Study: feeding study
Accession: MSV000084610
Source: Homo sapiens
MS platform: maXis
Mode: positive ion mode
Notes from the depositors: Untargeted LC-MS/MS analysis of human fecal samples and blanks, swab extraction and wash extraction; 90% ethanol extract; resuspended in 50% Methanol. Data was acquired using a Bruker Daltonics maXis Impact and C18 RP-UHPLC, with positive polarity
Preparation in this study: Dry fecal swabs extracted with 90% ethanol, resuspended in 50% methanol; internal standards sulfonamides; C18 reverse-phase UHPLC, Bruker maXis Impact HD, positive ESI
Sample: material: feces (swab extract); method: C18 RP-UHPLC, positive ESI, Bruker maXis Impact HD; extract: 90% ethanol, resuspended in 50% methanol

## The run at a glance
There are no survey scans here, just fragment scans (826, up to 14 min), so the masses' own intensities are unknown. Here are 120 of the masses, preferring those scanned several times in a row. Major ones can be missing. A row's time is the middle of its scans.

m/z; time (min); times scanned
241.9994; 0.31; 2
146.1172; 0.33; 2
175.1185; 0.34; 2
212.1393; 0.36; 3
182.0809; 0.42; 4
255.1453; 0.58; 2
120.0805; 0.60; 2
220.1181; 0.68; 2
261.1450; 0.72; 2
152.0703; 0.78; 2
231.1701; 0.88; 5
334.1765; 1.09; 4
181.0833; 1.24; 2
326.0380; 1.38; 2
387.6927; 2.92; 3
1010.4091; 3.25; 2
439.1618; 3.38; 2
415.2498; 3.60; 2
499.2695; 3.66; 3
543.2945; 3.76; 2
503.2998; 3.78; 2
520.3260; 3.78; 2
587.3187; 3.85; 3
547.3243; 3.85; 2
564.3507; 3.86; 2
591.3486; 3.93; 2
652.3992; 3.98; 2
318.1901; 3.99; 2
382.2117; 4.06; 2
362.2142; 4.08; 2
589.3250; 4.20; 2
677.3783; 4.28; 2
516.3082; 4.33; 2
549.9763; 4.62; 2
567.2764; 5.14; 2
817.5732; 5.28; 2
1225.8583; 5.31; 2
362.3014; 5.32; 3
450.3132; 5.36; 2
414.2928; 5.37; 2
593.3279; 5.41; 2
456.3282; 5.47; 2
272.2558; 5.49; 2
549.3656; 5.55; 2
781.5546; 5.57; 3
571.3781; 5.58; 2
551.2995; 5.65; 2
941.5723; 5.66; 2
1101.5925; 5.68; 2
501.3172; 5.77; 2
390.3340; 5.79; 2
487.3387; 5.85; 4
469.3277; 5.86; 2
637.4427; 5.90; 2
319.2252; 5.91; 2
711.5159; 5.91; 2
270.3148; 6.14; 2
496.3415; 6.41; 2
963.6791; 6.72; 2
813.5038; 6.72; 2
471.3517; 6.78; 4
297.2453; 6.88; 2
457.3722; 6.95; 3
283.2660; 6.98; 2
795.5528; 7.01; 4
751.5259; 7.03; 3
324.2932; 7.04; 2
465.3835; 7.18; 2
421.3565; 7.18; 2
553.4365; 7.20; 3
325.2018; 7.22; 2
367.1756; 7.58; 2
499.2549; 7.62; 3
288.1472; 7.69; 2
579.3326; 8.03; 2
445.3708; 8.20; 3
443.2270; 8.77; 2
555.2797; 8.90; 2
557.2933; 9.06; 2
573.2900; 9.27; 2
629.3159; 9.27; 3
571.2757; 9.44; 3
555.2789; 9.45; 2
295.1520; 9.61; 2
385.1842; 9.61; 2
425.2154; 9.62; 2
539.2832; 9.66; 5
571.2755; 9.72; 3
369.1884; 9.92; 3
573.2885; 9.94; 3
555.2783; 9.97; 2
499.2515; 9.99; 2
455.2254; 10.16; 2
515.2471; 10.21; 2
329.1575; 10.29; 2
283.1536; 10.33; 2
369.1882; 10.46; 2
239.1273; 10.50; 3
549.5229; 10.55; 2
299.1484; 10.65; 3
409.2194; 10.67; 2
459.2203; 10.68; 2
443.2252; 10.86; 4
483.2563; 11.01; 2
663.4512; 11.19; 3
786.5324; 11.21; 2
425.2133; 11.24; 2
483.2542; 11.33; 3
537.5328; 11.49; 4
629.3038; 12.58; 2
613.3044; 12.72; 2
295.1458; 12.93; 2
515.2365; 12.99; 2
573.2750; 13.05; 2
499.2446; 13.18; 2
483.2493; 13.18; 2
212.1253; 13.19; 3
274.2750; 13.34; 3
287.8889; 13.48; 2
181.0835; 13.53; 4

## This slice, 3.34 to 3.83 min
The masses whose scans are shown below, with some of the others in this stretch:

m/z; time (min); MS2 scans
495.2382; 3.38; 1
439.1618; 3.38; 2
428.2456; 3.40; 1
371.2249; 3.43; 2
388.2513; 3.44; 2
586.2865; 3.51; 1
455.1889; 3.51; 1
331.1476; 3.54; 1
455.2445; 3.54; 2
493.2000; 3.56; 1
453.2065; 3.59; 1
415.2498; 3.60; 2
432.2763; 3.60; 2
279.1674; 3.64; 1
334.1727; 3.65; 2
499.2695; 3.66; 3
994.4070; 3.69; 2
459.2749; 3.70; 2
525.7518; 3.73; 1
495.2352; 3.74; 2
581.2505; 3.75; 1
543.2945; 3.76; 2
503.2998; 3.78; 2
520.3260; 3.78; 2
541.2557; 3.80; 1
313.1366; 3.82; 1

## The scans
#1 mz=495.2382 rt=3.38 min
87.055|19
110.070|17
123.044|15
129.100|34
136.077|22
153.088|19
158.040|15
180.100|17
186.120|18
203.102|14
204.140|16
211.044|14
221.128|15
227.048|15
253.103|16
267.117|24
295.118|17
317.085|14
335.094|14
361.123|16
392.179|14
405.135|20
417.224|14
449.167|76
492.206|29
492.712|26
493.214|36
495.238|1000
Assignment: Small ions: 87.055 C3H7N2O+. No formula scored well. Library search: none.

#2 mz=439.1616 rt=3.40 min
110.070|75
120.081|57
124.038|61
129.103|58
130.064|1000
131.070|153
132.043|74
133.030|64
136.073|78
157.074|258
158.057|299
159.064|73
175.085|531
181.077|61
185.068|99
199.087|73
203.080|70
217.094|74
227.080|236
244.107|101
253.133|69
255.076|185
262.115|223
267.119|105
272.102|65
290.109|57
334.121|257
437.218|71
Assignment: Peaks explained: 175.085 C10H11N2O+, 157.074 C10H9N2+, 130.064 C9H8N+. C19H27N4O6S+; most likely C19H26N4O6S as [M+H]+. No structure assigned. Likely class: Carboxylic acids and derivatives.
Candidates for C19H26N4O6S [M+H]+, with the chance of each:
- 0.12 CSCCC(NC(=O)C(CC1(O)C=Nc2ccccc21)NC(=O)C(N)CO)C(=O)O (in silico)
- 0.88 not listed

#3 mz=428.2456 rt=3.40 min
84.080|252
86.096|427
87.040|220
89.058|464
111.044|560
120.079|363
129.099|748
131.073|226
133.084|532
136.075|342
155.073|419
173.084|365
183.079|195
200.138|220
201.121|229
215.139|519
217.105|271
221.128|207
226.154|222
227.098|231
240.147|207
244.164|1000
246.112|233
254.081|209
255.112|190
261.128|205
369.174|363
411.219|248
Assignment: Precursor loses NH3 to 411.219, C3H9N to 369.174. Small ions: 89.058 C4H9O2+, 86.096 C5H12N+, 84.080 C5H10N+. No formula scored well. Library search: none.

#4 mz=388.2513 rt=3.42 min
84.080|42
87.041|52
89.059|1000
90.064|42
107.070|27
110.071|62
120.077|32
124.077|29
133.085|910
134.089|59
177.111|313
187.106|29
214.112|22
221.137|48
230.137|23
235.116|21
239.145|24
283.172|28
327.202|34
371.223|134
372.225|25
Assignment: Precursor loses NH3 to 371.223. Peaks explained: 133.085 C6H13O3+, 89.059 C4H9O2+. [M+NH4]+ of C16H34O9, probably Octaethylene glycol, OCCOCCOCCOCCOCCOCCOCCOCCO. Likely class: Organooxygen compounds.
Candidates for C16H34O9 [M+NH4]+, with the chance of each:
- 0.87 Octaethylene glycol, OCCOCCOCCOCCOCCOCCOCCOCCO
- 0.13 not listed

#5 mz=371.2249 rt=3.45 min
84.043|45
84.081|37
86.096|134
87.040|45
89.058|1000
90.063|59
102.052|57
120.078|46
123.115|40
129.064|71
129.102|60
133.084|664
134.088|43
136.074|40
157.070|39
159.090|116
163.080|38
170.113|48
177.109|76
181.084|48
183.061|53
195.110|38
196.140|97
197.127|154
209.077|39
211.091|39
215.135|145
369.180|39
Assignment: Appears at about the same time as scan 4, and the two masses fit one molecule, C16H34O9, as [M+NH4]+ there and [M+H]+ here. Without that clue: Small ions: 89.058 C4H9O2+, 86.096 C5H12N+. No formula scored well. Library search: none.

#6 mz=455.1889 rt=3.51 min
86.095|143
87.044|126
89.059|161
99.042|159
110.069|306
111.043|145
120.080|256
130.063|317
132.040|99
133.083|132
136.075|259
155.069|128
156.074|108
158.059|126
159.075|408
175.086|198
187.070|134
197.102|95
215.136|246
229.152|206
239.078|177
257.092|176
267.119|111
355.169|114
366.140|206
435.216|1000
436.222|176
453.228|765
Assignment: Small ions: 89.059 C4H9O2+, 87.044 C4H7O2+, 86.095 C5H12N+. No formula scored well. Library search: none.

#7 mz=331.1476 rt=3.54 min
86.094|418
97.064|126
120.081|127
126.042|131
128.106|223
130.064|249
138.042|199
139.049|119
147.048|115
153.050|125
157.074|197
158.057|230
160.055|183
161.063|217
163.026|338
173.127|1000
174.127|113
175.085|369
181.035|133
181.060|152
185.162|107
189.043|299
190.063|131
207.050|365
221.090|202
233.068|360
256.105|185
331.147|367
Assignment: Small ions: 86.094 C5H12N+. No formula scored well. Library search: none.

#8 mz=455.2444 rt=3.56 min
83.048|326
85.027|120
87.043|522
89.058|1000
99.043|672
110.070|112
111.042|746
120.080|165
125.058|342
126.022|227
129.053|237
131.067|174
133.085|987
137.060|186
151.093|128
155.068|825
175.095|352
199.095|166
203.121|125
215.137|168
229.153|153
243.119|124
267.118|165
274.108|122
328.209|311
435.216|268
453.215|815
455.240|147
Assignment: Small ions: 89.058 C4H9O2+, 87.043 C4H7O2+. No formula scored well. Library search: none.

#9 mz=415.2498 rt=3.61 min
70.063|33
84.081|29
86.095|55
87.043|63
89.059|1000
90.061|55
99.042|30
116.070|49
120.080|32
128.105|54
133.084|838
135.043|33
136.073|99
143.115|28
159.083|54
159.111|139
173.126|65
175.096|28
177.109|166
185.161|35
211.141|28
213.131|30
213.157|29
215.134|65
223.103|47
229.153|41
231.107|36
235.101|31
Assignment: [M+H]+ of C18H38O10, probably Nonaethylene glycol, OCCOCCOCCOCCOCCOCCOCCOCCOCCO. Likely class: Organooxygen compounds. A better scan would help confirm this.
Candidates for C18H38O10 [M+H]+, with the chance of each:
- 0.90 Nonaethylene glycol, OCCOCCOCCOCCOCCOCCOCCOCCOCCO
- 0.10 not listed

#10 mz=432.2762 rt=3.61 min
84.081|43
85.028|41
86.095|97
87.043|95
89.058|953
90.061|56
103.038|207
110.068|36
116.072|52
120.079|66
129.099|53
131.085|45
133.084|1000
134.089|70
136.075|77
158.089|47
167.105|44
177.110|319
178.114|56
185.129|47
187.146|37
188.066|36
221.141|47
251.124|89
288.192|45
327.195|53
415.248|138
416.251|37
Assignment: Appears at about the same time as scan 9, and together they fit one molecule, C18H38O10, as [M+H]+ there and [M+NH4]+ here. Precursor loses NH3 to 415.248. Peaks explained: 177.110 C8H17O4+, 133.084 C6H13O3+, 103.038 C4H7O3+, 89.058 C4H9O2+. [M+NH4]+ of C18H38O10, probably Nonaethylene glycol, OCCOCCOCCOCCOCCOCCOCCOCCOCCO. Likely class: Organooxygen compounds.
Candidates for C18H38O10 [M+NH4]+, with the chance of each:
- 0.83 Nonaethylene glycol, OCCOCCOCCOCCOCCOCCOCCOCCOCCO
- 0.17 not listed

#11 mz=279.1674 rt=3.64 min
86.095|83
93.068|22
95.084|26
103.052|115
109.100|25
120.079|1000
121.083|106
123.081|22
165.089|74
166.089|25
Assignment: Assigned ions: 165.089 C10H13O2+, 120.079 C8H10N+, 103.052 C8H7+, 86.095 C5H12N+. [M+H]+ of C15H22N2O3; a weak lead is H-Phe-Leu-OH, CC(C)CC(NC(=O)C(N)Cc1ccccc1)C(=O)O or something close to it. Likely class: Carboxylic acids and derivatives.

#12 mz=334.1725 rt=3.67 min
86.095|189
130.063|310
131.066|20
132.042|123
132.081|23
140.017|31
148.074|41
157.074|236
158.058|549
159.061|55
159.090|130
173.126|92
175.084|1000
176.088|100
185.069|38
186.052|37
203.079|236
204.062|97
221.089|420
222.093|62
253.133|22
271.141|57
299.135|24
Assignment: Assigned product ions: 221.089 C11H13N2O3+, 203.079 C11H11N2O2+, 175.084 C10H11N2O+, 158.058 C10H8NO+, 157.074 C10H9N2+, 130.063 C9H8N+. C17H24N3O4+; most likely C17H23N3O4 as [M+H]+. No structure assigned. Likely class: Carboxylic acids and derivatives.
Candidates for C17H23N3O4 [M+H]+, with the chance of each:
- 0.11 CC(C)CC(NC(=O)C(N)CC1C(=O)Nc2ccccc21)C(=O)O
- 0.04 CC(C)CC(N)C(=O)NC(CC1C(=O)Nc2ccccc21)C(=O)O (in silico)
- 0.85 not listed

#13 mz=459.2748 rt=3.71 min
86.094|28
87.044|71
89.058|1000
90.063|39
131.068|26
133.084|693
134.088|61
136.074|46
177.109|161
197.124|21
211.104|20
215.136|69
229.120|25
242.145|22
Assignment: Assigned ions: 133.084 C6H13O3+, 89.058 C4H9O2+. [M+H]+ of C20H42O11, probably decaethylene glycol, OCCOCCOCCOCCOCCOCCOCCOCCOCCOCCO. Likely class: Organooxygen compounds.
Candidates for C20H42O11 [M+H]+, with the chance of each:
- 0.88 decaethylene glycol, OCCOCCOCCOCCOCCOCCOCCOCCOCCOCCO
- 0.12 not listed

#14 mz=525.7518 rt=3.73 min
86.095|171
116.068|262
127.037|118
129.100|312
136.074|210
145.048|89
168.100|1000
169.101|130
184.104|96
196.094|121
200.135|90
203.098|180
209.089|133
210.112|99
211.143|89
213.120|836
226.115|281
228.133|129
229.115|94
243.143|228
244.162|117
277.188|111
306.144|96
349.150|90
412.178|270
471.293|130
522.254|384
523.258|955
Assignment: Small ions: 116.068 C5H10NO2+, 86.095 C5H12N+. No formula scored well. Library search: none.

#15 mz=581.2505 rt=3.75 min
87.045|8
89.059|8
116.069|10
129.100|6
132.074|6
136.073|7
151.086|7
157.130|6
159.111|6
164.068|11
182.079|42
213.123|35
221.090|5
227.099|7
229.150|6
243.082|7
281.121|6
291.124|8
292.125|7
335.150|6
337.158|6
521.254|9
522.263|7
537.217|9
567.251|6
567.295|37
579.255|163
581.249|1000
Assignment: Small ions: 116.069 C5H10NO2+, 89.059 C4H9O2+. No formula scored well. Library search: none.

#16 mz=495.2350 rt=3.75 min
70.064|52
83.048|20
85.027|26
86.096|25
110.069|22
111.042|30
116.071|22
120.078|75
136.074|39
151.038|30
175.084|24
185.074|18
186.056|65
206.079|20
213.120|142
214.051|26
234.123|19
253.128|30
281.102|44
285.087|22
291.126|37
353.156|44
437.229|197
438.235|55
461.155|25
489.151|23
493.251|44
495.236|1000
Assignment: Small ions: 116.071 C5H10NO2+, 86.096 C5H12N+, 70.064 C4H8N+. No formula scored well. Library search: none.

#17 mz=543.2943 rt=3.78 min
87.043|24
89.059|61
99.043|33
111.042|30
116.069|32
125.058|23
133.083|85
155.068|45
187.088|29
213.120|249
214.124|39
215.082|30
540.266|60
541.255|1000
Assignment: The ion is C24H47O13+. A better scan would help confirm this. Some main peaks are unassigned, so the spectrum may be mixed.

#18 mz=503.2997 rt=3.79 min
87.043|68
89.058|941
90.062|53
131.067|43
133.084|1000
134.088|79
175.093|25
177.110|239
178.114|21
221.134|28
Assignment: [M+H]+ of C22H46O12, probably undecaethylene glycol, OCCOCCOCCOCCOCCOCCOCCOCCOCCOCCOCCO. Likely class: Organooxygen compounds. A better scan would help confirm this.
Candidates for C22H46O12 [M+H]+, with the chance of each:
- 0.79 undecaethylene glycol, OCCOCCOCCOCCOCCOCCOCCOCCOCCOCCOCCO
- 0.21 not listed

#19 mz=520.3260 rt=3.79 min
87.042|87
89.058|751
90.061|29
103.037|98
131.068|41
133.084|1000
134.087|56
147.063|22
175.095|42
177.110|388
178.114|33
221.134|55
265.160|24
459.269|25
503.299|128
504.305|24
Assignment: Comes out with scan 18, and the two masses fit one molecule, C22H46O12, as [M+H]+ there and [M+NH4]+ here. Precursor loses NH3 to 503.299. [M+NH4]+ of C22H46O12, probably undecaethylene glycol, OCCOCCOCCOCCOCCOCCOCCOCCOCCOCCOCCO. A better scan would help confirm this.
Candidates for C22H46O12 [M+NH4]+, with the chance of each:
- 0.72 undecaethylene glycol, OCCOCCOCCOCCOCCOCCOCCOCCOCCOCCOCCO
- 0.28 not listed

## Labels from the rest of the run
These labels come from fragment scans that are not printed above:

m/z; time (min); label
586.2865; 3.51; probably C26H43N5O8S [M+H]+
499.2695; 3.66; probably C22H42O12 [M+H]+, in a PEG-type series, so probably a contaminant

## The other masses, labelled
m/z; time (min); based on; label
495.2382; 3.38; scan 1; not assigned
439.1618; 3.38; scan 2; probably C19H26N4O6S [M+H]+
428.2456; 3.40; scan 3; not assigned
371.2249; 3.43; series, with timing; probably [M+H]+ of the molecule that gives 388.2513 (likely Octaethylene glycol), usually a lab contaminant
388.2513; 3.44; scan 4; likely Octaethylene glycol, C16H34O9 [M+NH4]+, usually a lab contaminant
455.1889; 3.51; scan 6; not assigned
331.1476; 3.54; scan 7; not assigned
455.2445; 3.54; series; likely a PEG-type polymer or detergent, one of a series 44.026 Da apart in neutral mass
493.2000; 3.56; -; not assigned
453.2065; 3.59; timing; probably [M+K]+ of the molecule that gives 415.2498 (likely Nonaethylene glycol), usually a lab contaminant
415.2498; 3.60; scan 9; likely Nonaethylene glycol, C18H38O10 [M+H]+, usually a lab contaminant
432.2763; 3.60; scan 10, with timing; probably [M+NH4]+ of the molecule that gives 415.2498 (likely Nonaethylene glycol), usually a lab contaminant
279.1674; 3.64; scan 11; tentatively H-Phe-Leu-OH or an isomer, C15H22N2O3 [M+H]+
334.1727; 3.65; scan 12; probably C17H23N3O4 [M+H]+
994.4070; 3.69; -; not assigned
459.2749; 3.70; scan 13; likely decaethylene glycol, C20H42O11 [M+H]+, usually a lab contaminant
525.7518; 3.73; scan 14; not assigned
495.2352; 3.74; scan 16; not assigned
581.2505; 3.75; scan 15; not assigned
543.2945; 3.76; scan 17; probably C24H47O13+ (the spectrum may be mixed), in a PEG-type series, so probably a contaminant
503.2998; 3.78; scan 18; likely undecaethylene glycol, C22H46O12 [M+H]+, usually a lab contaminant
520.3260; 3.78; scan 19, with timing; probably [M+NH4]+ of the molecule that gives 503.2998 (likely undecaethylene glycol), usually a lab contaminant
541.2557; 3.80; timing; probably [M+K]+ of the molecule that gives 503.2998 (likely undecaethylene glycol), usually a lab contaminant
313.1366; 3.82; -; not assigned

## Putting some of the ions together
- At 3.44 min, 2 masses probably come from one molecule, likely Octaethylene glycol (C16H34O9), usually a lab contaminant: 388.2513 [M+NH4]+ and 371.2249 [M+H]+.
- At 3.60 min, 3 masses probably come from one molecule, likely Nonaethylene glycol (C18H38O10), usually a lab contaminant: 415.2498 [M+H]+, 432.2763 [M+NH4]+ and 453.2065 [M+K]+.
- At 3.78 min, 3 masses probably come from one molecule, likely undecaethylene glycol (C22H46O12), usually a lab contaminant: 503.2998 [M+H]+, 520.3260 [M+NH4]+ and 541.2557 [M+K]+.